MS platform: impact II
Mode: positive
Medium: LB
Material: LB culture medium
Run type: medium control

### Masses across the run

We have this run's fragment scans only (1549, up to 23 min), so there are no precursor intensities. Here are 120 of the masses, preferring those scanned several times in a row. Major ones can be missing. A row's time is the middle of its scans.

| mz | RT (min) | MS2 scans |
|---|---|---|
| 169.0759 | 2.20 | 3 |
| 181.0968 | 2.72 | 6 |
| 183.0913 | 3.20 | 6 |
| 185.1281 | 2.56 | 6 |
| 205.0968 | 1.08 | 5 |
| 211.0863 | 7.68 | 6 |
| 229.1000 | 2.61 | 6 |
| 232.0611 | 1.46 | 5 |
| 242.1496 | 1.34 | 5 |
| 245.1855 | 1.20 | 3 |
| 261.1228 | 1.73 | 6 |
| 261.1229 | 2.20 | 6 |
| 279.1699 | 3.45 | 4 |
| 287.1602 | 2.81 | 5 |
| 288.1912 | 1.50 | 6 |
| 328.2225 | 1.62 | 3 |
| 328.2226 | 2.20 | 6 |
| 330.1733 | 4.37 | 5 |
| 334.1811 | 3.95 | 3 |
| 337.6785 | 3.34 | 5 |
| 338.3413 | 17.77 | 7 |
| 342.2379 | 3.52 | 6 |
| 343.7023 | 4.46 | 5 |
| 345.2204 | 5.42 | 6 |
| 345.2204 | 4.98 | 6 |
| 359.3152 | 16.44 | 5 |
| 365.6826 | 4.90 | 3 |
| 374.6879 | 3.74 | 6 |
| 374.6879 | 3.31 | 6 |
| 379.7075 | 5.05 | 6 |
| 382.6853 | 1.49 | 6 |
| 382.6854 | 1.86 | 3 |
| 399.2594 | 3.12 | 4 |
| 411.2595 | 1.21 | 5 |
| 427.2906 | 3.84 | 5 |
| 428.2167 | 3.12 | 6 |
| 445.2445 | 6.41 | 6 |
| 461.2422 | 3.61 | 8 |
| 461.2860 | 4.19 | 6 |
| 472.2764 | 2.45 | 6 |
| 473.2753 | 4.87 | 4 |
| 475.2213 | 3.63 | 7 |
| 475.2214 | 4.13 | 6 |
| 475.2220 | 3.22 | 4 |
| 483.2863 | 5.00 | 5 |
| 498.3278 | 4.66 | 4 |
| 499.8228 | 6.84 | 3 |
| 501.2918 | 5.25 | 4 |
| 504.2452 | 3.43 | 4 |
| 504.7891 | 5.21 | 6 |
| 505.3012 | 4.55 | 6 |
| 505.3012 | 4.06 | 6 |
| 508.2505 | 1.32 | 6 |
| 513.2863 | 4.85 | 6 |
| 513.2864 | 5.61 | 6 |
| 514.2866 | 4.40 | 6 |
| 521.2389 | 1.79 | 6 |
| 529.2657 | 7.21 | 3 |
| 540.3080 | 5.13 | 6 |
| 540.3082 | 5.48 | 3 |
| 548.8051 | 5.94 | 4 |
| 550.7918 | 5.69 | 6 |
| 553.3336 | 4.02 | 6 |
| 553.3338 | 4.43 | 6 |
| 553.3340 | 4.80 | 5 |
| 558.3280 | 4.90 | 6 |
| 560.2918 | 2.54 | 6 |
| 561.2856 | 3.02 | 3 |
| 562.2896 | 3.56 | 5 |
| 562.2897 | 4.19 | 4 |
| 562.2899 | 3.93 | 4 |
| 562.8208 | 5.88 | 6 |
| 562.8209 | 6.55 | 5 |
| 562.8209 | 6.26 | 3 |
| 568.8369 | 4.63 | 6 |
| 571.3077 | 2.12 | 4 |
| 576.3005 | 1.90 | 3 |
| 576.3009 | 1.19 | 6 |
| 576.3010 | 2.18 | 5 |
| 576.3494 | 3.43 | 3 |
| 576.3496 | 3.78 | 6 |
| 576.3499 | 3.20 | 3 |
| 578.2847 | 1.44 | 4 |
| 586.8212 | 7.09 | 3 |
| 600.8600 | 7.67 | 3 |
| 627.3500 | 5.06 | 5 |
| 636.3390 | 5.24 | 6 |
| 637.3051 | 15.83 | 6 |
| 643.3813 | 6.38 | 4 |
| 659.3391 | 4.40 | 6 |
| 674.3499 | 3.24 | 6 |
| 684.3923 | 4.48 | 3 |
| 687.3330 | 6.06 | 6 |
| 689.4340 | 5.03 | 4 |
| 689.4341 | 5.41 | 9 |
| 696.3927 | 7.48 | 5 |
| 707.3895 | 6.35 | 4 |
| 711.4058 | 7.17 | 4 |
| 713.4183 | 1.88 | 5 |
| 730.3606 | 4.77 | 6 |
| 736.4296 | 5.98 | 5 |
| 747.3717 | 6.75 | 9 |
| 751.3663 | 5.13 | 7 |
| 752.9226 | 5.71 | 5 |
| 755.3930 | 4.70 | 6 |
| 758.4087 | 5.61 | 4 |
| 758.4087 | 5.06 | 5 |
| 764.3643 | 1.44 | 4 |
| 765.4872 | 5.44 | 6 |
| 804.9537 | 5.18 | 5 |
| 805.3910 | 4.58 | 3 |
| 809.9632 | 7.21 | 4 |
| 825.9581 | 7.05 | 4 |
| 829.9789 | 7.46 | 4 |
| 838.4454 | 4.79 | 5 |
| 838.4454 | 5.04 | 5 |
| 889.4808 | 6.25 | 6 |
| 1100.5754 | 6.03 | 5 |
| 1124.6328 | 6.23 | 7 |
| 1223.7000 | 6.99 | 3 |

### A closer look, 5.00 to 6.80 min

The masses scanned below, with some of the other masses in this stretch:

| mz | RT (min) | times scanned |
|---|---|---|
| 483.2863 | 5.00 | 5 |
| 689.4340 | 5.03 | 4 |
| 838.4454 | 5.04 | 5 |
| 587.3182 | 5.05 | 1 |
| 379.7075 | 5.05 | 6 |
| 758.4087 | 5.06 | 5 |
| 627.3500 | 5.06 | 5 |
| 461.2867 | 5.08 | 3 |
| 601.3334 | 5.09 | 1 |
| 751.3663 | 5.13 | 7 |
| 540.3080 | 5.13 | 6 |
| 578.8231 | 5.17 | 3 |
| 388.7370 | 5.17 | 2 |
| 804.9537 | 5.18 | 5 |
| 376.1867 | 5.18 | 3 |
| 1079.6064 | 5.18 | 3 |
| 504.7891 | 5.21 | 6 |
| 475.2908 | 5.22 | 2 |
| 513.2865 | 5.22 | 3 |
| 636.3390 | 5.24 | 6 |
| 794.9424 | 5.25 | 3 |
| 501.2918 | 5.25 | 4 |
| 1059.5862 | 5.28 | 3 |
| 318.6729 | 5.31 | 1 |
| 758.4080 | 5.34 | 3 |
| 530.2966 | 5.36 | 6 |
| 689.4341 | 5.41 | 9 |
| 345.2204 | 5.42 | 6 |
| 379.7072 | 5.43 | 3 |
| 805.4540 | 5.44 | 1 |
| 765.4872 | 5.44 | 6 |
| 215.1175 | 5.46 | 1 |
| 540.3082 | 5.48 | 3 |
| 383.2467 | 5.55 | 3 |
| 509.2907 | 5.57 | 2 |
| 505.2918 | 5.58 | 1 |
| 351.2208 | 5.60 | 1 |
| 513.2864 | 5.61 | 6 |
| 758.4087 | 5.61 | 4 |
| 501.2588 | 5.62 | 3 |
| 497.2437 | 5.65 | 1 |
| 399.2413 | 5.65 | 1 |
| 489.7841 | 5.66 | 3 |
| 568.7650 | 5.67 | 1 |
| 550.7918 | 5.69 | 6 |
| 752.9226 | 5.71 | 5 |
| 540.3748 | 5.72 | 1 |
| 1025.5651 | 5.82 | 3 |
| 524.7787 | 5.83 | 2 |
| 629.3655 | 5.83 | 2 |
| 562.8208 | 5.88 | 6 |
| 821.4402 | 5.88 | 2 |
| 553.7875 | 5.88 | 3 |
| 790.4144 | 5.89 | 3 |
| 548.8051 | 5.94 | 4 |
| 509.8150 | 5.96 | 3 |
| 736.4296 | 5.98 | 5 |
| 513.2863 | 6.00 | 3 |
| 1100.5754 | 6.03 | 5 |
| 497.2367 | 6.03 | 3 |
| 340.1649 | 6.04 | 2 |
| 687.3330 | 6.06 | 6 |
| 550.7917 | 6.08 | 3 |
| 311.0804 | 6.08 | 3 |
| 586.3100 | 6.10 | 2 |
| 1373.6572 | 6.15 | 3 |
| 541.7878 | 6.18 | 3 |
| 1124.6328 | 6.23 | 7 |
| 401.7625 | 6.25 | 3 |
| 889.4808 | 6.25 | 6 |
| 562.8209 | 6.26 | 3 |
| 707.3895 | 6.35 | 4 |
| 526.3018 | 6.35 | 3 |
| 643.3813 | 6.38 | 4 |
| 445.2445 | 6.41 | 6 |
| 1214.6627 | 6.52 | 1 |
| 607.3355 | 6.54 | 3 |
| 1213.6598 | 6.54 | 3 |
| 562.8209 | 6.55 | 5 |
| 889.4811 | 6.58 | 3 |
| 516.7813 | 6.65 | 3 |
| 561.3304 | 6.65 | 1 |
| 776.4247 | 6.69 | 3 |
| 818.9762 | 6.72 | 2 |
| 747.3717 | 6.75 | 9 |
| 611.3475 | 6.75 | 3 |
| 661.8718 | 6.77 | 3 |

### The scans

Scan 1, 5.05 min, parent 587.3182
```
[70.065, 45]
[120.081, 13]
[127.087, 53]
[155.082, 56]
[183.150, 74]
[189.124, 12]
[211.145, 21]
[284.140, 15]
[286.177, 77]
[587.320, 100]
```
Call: Ion C29H43N6O7+, likely [M+H]+ of C29H42N6O7; structure open. Likely class: Polypeptides.
Peak formulas, by exact mass:
70.065: C4H8N+
127.087: C6H11N2O+
155.082: C7H11N2O2+
189.124: C8H17N2O3+
211.145: C11H19N2O2+
284.140: C16H18N3O2+
286.177: C13H24N3O4+
587.320: C29H43N6O7+ (precursor)
Candidates for C29H42N6O7 [M+H]+, with the chance of each:
CC(C)CC(NC(=O)C1CCCN1C(=O)C(Cc1ccccc1)NC(=O)C1CCCN1C(=O)CN)C(=O)NCC(=O)O (in silico) 0.18
other 0.82

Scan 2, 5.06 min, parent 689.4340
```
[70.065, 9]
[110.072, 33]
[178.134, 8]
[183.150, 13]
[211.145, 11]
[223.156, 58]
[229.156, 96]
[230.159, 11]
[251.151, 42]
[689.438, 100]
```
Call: Tentatively CC(C)CC(NC(=O)C1CCCN1C(=O)C(CC(C)C)NC(=O)C1CCCN1C(=O)C(CC(C)C)NC(=O)C(N)Cc1cnc[nH]1)C(=O)O or a related isomer (C34H56N8O7, [M+H]+).
Peak formulas, by exact mass:
70.065: C4H8N+
110.072: C5H8N3+
178.134: C10H16N3+
211.145: C11H19N2O2+
223.156: C11H19N4O+
229.156: C11H21N2O3+
251.151: C12H19N4O2+
689.438: C34H57N8O7+ (precursor)
Candidates for C34H56N8O7 [M+H]+, with the chance of each:
CC(C)CC(NC(=O)C1CCCN1C(=O)C(CC(C)C)NC(=O)C1CCCN1C(=O)C(CC(C)C)NC(=O)C(N)Cc1cnc[nH]1)C(=O)O 0.31
CC(C)CC(N)C(=O)NC(Cc1cnc[nH]1)C(=O)NC(CC(C)C)C(=O)N1CCCC1C(=O)NC(CC(C)C)C(=O)N1CCCC1C(=O)O 0.04
other 0.65

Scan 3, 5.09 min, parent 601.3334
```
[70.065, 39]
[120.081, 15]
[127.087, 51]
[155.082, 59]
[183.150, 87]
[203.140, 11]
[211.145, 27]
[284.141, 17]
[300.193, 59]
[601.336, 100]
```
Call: Ion C30H45N6O7+, likely [M+H]+ of C30H44N6O7; structure open. Likely class: Polypeptides.
Peak formulas, by exact mass:
70.065: C4H8N+
127.087: C6H11N2O+
155.082: C7H11N2O2+
203.140: C9H19N2O3+
211.145: C11H19N2O2+
284.141: C16H18N3O2+
300.193: C14H26N3O4+
601.336: C30H45N6O7+ (precursor)
Candidates for C30H44N6O7 [M+H]+, with the chance of each:
CC(C)CC(NC(=O)C1CCCN1C(=O)C(Cc1ccccc1)NC(=O)C1CCCN1C(=O)CN)C(=O)NC(C)C(=O)O (in silico) 0.08
CCC(C)C(NC(=O)C1CCCN1C(=O)C(Cc1ccccc1)NC(=O)C1CCCN1C(=O)CN)C(=O)NC(C)C(=O)O (in silico) 0.04
other 0.88

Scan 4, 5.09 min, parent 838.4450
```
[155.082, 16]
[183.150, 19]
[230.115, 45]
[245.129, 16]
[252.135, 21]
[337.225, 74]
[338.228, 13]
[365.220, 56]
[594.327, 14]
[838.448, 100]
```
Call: Ion C41H60N9O10+, likely [M+H]+ of C41H59N9O10; structure open. Likely class: Peptidomimetics.
Peak formulas, by exact mass:
155.082: C7H11N2O2+
245.129: C14H17N2O2+
252.135: C12H18N3O3+
337.225: C17H29N4O3+
838.448: C41H60N9O10+ (precursor)
Candidates for C41H59N9O10 [M+H]+, with the chance of each:
CCC(C)C(NC(=O)C1CCCN1C(=O)CNC(=O)C1CCCN1C(=O)C(Cc1ccccc1)NC(=O)C1CCCN1)C(=O)N1CCCC1C(=O)NC(CC(N)=O)C(=O)O 0.43
CC(C)CC(NC(=O)C1CCCN1C(=O)CNC(=O)C1CCCN1C(=O)C(Cc1ccccc1)NC(=O)C1CCCN1)C(=O)N1CCCC1C(=O)NC(CC(N)=O)C(=O)O (in silico) 0.03
other 0.54

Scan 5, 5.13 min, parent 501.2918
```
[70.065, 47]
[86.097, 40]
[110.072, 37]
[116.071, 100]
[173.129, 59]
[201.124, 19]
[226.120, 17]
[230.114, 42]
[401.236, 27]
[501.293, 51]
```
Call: Low-mass fragments fit 116.071 C5H10NO2+, 86.097 C5H12N+, 70.065 C4H8N+. Candidate ion formulas, none certain: C23H41N4O8+ 0.09.

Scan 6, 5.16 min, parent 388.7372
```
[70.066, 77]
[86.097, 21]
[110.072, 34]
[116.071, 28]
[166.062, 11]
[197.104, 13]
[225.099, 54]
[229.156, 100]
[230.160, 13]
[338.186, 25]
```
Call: Low-mass fragments fit 116.071 C5H10NO2+, 86.097 C5H12N+, 70.066 C4H8N+.

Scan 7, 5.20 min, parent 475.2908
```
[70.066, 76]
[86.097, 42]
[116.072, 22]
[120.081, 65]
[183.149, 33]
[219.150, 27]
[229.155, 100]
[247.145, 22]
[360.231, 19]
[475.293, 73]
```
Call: Ion C25H39N4O5+, likely [M+H]+ of C25H38N4O5; structure open. Likely class: Polypeptides.
Peak formulas, by exact mass:
70.066: C4H8N+
86.097: C5H12N+
116.072: C5H10NO2+
219.150: C13H19N2O+
229.155: C11H21N2O3+
247.145: C14H19N2O2+
475.293: C25H39N4O5+ (precursor)
Candidates for C25H38N4O5 [M+H]+, with the chance of each:
CCC(C)C(NC(=O)C1CCCN1C(=O)C(Cc1ccccc1)NC(=O)C(N)C(C)C)C(=O)O (in silico) 0.13
CC(C)CC(NC(=O)C1CCCN1C(=O)C(Cc1ccccc1)NC(=O)C(N)C(C)C)C(=O)O (in silico) 0.05
other 0.82

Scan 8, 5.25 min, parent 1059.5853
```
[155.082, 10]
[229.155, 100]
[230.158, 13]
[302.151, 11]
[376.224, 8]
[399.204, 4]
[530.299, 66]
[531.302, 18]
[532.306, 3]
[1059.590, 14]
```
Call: The ion is C54H79N10O12+. Likely class: Polypeptides.
Peak formulas, by exact mass:
155.082: C7H11N2O2+
229.155: C11H21N2O3+
302.151: C16H20N3O3+
1059.590: C54H79N10O12+ (precursor)

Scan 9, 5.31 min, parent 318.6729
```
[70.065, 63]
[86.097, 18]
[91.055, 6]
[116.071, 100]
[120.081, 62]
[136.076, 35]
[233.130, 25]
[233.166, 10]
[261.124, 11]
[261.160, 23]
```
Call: Low-mass fragments fit 116.071 C5H10NO2+, 91.055 C7H7+, 86.097 C5H12N+, 70.065 C4H8N+.

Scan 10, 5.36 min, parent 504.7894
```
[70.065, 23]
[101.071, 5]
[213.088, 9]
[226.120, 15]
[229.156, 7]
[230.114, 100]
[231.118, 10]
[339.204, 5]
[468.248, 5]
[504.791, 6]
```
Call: Low-mass fragments fit 101.071 C4H9N2O+, 70.065 C4H8N+.

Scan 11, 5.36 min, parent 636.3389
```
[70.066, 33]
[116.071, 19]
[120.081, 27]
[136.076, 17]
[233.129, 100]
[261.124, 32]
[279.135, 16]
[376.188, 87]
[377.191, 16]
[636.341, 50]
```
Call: Ion C34H46N5O7+, likely [M+H]+ of C34H45N5O7; structure open.
Peak formulas, by exact mass:
70.066: C4H8N+
116.071: C5H10NO2+
136.076: C8H10NO+
233.129: C13H17N2O2+
261.124: C14H17N2O3+
279.135: C14H19N2O4+
376.188: C19H26N3O5+
636.341: C34H46N5O7+ (precursor)
Candidates for C34H45N5O7 [M+H]+, with the chance of each:
CCC(C)C(NC(=O)C(N)Cc1ccccc1)C(=O)N1CCCC1C(=O)NC(Cc1ccc(O)cc1)C(=O)N1CCCC1C(=O)O (in silico) 0.07
CC(C)CC(NC(=O)C(N)Cc1ccccc1)C(=O)N1CCCC1C(=O)NC(Cc1ccc(O)cc1)C(=O)N1CCCC1C(=O)O (in silico) 0.03
other 0.90

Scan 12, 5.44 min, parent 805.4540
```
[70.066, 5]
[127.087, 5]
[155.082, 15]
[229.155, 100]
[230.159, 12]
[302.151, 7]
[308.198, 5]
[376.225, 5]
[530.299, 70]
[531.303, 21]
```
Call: Low-mass fragments fit 155.082 C7H11N2O2+, 70.066 C4H8N+.

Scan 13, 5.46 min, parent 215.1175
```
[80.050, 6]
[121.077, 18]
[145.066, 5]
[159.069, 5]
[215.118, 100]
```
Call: Ion C13H15N2O+, likely [M+H]+ of C13H14N2O; structure open.
Peak formulas, by exact mass:
80.050: C5H6N+
121.077: C7H9N2+ loss of C6H6O
145.066: C10H9O+ loss of C3H6N2
159.069: C10H9NO+•
215.118: C13H15N2O+ (precursor)

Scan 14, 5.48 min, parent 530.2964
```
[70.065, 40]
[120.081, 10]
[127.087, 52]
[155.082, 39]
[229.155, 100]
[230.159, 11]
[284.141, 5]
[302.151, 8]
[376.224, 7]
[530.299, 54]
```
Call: Ion C27H40N5O6+, likely [M+H]+ of C27H39N5O6; structure open. Likely class: Polypeptides.
Peak formulas, by exact mass:
70.065: C4H8N+
127.087: C6H11N2O+
155.082: C7H11N2O2+
229.155: C11H21N2O3+
284.141: C16H18N3O2+
302.151: C16H20N3O3+
376.224: C20H30N3O4+
530.299: C27H40N5O6+ (precursor)
Candidates for C27H39N5O6 [M+H]+, with the chance of each:
CCC(C)C(NC(=O)C1CCCN1C(=O)C(Cc1ccccc1)NC(=O)C1CCCN1C(=O)CN)C(=O)O 0.49
CC(C)CC(NC(=O)C1CCCN1C(=O)C(Cc1ccccc1)NC(=O)C1CCCN1C(=O)CN)C(=O)O 0.21
other 0.30

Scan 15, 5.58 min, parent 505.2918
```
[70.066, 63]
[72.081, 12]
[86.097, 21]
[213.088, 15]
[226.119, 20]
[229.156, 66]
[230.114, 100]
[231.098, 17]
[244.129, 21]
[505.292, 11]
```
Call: Low-mass fragments fit 86.097 C5H12N+, 72.081 C4H10N+, 70.066 C4H8N+.

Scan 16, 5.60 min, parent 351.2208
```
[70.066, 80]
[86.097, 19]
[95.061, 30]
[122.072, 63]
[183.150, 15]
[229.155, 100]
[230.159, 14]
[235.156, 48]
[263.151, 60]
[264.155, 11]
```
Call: Low-mass fragments fit 95.061 C5H7N2+, 86.097 C5H12N+, 70.066 C4H8N+.

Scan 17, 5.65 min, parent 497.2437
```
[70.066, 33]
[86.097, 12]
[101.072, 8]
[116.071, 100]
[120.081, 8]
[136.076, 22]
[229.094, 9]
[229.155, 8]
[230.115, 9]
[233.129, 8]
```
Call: Low-mass fragments fit 116.071 C5H10NO2+, 101.072 C4H9N2O+, 86.097 C5H12N+, 70.066 C4H8N+. Candidate ion formulas, none certain: C19H37N4O11+ 0.10.

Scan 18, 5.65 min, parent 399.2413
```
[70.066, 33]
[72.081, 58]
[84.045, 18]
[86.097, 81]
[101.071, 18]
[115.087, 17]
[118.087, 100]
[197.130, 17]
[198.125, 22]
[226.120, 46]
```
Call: Low-mass fragments fit 118.087 C5H12NO2+, 115.087 C5H11N2O+, 101.071 C4H9N2O+, 86.097 C5H12N+, 84.045 C4H6NO+, 72.081 C4H10N+, 70.066 C4H8N+.

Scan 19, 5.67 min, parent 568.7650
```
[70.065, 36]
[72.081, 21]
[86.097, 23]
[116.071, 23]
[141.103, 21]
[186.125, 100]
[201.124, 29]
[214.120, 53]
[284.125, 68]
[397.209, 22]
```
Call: Low-mass fragments fit 141.103 C7H13N2O+, 116.071 C5H10NO2+, 86.097 C5H12N+, 72.081 C4H10N+, 70.065 C4H8N+.

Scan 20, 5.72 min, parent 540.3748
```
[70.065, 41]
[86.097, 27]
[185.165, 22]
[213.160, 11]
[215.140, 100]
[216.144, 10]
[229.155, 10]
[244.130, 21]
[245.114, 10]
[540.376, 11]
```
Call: Ion C27H50N5O6+, likely [M+H]+ of C27H49N5O6; structure open. Likely class: Polypeptides.
Peak formulas, by exact mass:
70.065: C4H8N+
86.097: C5H12N+
185.165: C10H21N2O+
213.160: C11H21N2O2+
215.140: C10H19N2O3+
229.155: C11H21N2O3+
244.130: C10H18N3O4+
245.114: C10H17N2O5+
540.376: C27H50N5O6+ (precursor)

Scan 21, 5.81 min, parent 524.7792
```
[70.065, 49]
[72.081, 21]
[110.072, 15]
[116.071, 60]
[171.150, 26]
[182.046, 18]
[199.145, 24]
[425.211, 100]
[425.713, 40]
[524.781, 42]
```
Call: Low-mass fragments fit 171.150 C9H19N2O+, 116.071 C5H10NO2+, 72.081 C4H10N+, 70.065 C4H8N+.

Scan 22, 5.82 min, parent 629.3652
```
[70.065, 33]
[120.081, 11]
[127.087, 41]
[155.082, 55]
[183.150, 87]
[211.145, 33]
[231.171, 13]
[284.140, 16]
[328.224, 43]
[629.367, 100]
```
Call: Ion C32H49N6O7+, likely [M+H]+ of C32H48N6O7; structure open. Likely class: Polypeptides.
Peak formulas, by exact mass:
70.065: C4H8N+
127.087: C6H11N2O+
155.082: C7H11N2O2+
211.145: C11H19N2O2+
231.171: C11H23N2O3+
284.140: C16H18N3O2+
328.224: C16H30N3O4+
629.367: C32H49N6O7+ (precursor)
Candidates for C32H48N6O7 [M+H]+, with the chance of each:
CCC(C)C(NC(=O)C1CCCN1C(=O)C(Cc1ccccc1)NC(=O)C1CCCN1C(=O)CN)C(=O)NC(C(=O)O)C(C)C 0.44
CC(C)CC(NC(=O)C1CCCN1C(=O)C(Cc1ccccc1)NC(=O)C1CCCN1C(=O)CN)C(=O)NC(C(=O)O)C(C)C (in silico) 0.07
other 0.49

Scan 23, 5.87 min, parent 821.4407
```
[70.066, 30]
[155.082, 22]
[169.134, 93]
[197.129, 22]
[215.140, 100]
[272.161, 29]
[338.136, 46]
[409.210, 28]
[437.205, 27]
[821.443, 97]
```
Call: Ion C38H61N8O12+, likely [M+H]+ of C38H60N8O12; structure open. Likely class: Polypeptides.
Peak formulas, by exact mass:
70.066: C4H8N+
155.082: C7H11N2O2+
169.134: C9H17N2O+
197.129: C10H17N2O2+
215.140: C10H19N2O3+
821.443: C38H61N8O12+ (precursor)
Candidates for C38H60N8O12 [M+H]+, with the chance of each:
CC(C)CC(NC(=O)C(NC(=O)C1CCCN1C(=O)C(CCC(=O)O)NC(=O)C1CCC(=O)N1)C(C)C)C(=O)NCC(=O)N1CCCC1C(=O)NC(C(=O)O)C(C)C (in silico) 0.19
other 0.81

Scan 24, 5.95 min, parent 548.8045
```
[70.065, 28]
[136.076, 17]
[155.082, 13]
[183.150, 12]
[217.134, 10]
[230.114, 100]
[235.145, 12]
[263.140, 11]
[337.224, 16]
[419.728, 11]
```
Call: Low-mass fragments fit 155.082 C7H11N2O2+, 136.076 C8H10NO+, 70.065 C4H8N+.

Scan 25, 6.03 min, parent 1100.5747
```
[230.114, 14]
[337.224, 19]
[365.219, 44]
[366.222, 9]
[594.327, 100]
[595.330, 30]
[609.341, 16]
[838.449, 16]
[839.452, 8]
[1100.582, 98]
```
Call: The ion is C55H78N11O13+.

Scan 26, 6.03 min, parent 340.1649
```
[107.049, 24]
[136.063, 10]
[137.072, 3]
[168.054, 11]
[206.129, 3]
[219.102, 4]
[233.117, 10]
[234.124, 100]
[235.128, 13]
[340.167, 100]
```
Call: The ion is C19H22N3O3+.
Peak formulas, by exact mass:
107.049: C7H7O+
168.054: C7H8N2O3+•
219.102: C13H15O3+
234.124: C12H16N3O2+
340.167: C19H22N3O3+ (precursor)

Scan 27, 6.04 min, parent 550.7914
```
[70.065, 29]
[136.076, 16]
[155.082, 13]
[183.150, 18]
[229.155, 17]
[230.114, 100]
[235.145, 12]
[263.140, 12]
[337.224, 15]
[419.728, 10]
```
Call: Low-mass fragments fit 155.082 C7H11N2O2+, 136.076 C8H10NO+, 70.065 C4H8N+.

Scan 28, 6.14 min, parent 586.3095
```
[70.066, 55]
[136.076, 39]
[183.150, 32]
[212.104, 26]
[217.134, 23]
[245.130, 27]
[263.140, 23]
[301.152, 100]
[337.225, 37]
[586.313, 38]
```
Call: Low-mass fragments fit 136.076 C8H10NO+, 70.066 C4H8N+.

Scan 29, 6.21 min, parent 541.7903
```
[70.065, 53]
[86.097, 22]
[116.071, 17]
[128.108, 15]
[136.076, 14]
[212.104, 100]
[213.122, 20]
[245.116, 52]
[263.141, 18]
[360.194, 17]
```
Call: Low-mass fragments fit 128.108 C7H14NO+, 116.071 C5H10NO2+, 86.097 C5H12N+, 70.065 C4H8N+.

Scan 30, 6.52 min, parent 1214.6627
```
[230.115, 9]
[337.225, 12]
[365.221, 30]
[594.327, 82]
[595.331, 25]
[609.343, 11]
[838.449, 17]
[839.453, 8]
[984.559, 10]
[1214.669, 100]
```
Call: Tentative composition C61H89N12O14+. What was isolated is the M+1 isotope of that ion.

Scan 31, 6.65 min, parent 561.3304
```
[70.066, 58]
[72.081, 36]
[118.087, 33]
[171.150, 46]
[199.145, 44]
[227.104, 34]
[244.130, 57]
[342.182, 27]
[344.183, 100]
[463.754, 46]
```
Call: Low-mass fragments fit 171.150 C9H19N2O+, 118.087 C5H12NO2+, 72.081 C4H10N+, 70.066 C4H8N+.

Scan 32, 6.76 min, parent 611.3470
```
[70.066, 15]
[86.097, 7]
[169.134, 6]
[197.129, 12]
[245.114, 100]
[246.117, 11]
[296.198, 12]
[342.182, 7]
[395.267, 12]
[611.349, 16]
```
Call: Low-mass fragments fit 86.097 C5H12N+, 70.066 C4H8N+.

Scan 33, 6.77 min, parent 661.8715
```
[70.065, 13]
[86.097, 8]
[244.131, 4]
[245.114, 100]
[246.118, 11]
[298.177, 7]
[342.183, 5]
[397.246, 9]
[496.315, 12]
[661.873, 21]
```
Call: Low-mass fragments fit 86.097 C5H12N+, 70.065 C4H8N+.

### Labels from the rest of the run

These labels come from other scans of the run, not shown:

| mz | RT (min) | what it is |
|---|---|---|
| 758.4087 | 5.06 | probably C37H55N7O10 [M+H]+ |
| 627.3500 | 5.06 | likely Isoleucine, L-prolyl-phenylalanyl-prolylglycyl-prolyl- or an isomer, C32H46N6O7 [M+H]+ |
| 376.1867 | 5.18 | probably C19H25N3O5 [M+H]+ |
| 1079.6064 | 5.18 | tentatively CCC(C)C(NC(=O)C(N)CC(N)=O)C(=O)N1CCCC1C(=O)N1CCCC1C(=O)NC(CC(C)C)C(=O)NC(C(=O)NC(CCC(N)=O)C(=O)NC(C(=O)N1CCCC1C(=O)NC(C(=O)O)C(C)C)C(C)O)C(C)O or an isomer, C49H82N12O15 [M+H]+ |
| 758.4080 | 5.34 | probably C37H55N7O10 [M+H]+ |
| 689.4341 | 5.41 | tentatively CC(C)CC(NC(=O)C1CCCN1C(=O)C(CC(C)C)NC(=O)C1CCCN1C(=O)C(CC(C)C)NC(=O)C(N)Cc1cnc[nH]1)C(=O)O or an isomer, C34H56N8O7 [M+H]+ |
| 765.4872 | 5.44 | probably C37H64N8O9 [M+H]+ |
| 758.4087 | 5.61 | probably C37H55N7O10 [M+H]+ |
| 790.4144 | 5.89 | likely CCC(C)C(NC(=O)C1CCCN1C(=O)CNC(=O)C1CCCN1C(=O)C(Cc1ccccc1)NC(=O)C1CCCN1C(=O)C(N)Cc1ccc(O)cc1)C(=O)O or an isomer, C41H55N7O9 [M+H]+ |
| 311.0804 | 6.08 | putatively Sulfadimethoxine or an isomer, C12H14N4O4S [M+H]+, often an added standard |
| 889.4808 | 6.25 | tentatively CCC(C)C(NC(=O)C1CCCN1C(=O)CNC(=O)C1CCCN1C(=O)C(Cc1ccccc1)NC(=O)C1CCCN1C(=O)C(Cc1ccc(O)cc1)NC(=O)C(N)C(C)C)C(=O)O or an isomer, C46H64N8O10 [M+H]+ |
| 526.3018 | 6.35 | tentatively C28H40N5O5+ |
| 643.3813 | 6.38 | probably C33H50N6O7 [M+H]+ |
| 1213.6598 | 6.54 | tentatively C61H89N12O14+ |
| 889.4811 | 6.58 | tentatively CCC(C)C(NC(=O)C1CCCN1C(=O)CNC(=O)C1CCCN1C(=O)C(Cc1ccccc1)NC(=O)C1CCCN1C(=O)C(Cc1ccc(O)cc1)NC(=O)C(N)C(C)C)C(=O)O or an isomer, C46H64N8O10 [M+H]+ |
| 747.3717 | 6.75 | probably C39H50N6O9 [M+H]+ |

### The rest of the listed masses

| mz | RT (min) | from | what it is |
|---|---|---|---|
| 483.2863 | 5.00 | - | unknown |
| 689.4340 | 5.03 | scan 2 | tentatively CC(C)CC(NC(=O)C1CCCN1C(=O)C(CC(C)C)NC(=O)C1CCCN1C(=O)C(CC(C)C)NC(=O)C(N)Cc1cnc[nH]1)C(=O)O or an isomer, C34H56N8O7 [M+H]+ |
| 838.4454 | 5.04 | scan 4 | probably C41H59N9O10 [M+H]+ |
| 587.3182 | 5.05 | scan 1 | probably C29H42N6O7 [M+H]+ |
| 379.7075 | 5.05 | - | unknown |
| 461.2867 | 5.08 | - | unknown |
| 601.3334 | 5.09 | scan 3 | probably C30H44N6O7 [M+H]+ |
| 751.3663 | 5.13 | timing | probably [2M+H]+ of the molecule that gives 376.1867 (C19H25N3O5) |
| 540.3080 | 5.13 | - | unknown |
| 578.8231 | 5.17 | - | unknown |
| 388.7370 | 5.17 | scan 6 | unknown |
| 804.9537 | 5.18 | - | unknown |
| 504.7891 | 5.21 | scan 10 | unknown |
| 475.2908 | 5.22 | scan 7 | probably C25H38N4O5 [M+H]+ |
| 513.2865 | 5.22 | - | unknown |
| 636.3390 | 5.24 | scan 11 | probably C34H45N5O7 [M+H]+ |
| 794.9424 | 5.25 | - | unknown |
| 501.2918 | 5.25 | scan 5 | unknown |
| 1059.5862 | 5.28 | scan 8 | C54H79N10O12+ |
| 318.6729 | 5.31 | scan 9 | unknown |
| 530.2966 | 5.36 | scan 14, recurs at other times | probably C27H39N5O6 [M+H]+ (perhaps background, or a peak's tail) |
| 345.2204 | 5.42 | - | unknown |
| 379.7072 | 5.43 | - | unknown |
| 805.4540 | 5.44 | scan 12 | unknown |
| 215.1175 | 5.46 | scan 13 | probably C13H14N2O [M+H]+ |
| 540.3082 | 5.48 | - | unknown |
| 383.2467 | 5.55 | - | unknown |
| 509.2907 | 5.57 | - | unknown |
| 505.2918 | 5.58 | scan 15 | unknown |
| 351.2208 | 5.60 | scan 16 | unknown |
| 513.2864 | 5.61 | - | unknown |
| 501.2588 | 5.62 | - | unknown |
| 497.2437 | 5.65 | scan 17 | unknown |
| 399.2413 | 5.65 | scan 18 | unknown |
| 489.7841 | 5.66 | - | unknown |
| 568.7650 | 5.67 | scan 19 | unknown |
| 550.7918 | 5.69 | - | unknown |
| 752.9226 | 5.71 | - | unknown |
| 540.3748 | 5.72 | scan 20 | probably C27H49N5O6 [M+H]+ |
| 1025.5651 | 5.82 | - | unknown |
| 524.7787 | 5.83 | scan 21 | unknown |
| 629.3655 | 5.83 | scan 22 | probably C32H48N6O7 [M+H]+ |
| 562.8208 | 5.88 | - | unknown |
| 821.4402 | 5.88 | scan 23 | probably C38H60N8O12 [M+H]+ |
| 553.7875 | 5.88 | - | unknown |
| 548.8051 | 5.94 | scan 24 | unknown |
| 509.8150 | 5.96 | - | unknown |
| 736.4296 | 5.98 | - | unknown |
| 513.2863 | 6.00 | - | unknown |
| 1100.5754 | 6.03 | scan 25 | probably C55H78N11O13+ |
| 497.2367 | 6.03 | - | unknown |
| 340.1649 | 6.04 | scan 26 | C19H22N3O3+ |
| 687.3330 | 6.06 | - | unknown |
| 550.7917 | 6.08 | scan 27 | unknown |
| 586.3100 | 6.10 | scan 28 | unknown |
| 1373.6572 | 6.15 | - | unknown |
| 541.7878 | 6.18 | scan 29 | unknown |
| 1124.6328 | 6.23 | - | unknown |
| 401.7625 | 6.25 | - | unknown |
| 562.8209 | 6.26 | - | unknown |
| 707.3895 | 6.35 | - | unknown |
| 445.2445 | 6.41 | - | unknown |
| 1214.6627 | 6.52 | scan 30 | perhaps an isotope peak of C61H89N12O14+ |
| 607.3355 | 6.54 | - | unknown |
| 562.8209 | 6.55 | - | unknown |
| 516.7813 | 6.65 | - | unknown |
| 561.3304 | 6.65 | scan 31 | unknown |
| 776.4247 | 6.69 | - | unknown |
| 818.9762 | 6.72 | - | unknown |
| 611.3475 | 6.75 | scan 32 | unknown |
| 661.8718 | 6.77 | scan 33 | unknown |

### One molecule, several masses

- At 5.18 min, 2 masses probably come from one molecule, C19H25N3O5: 376.1867 [M+H]+ and 751.3663 [2M+H]+.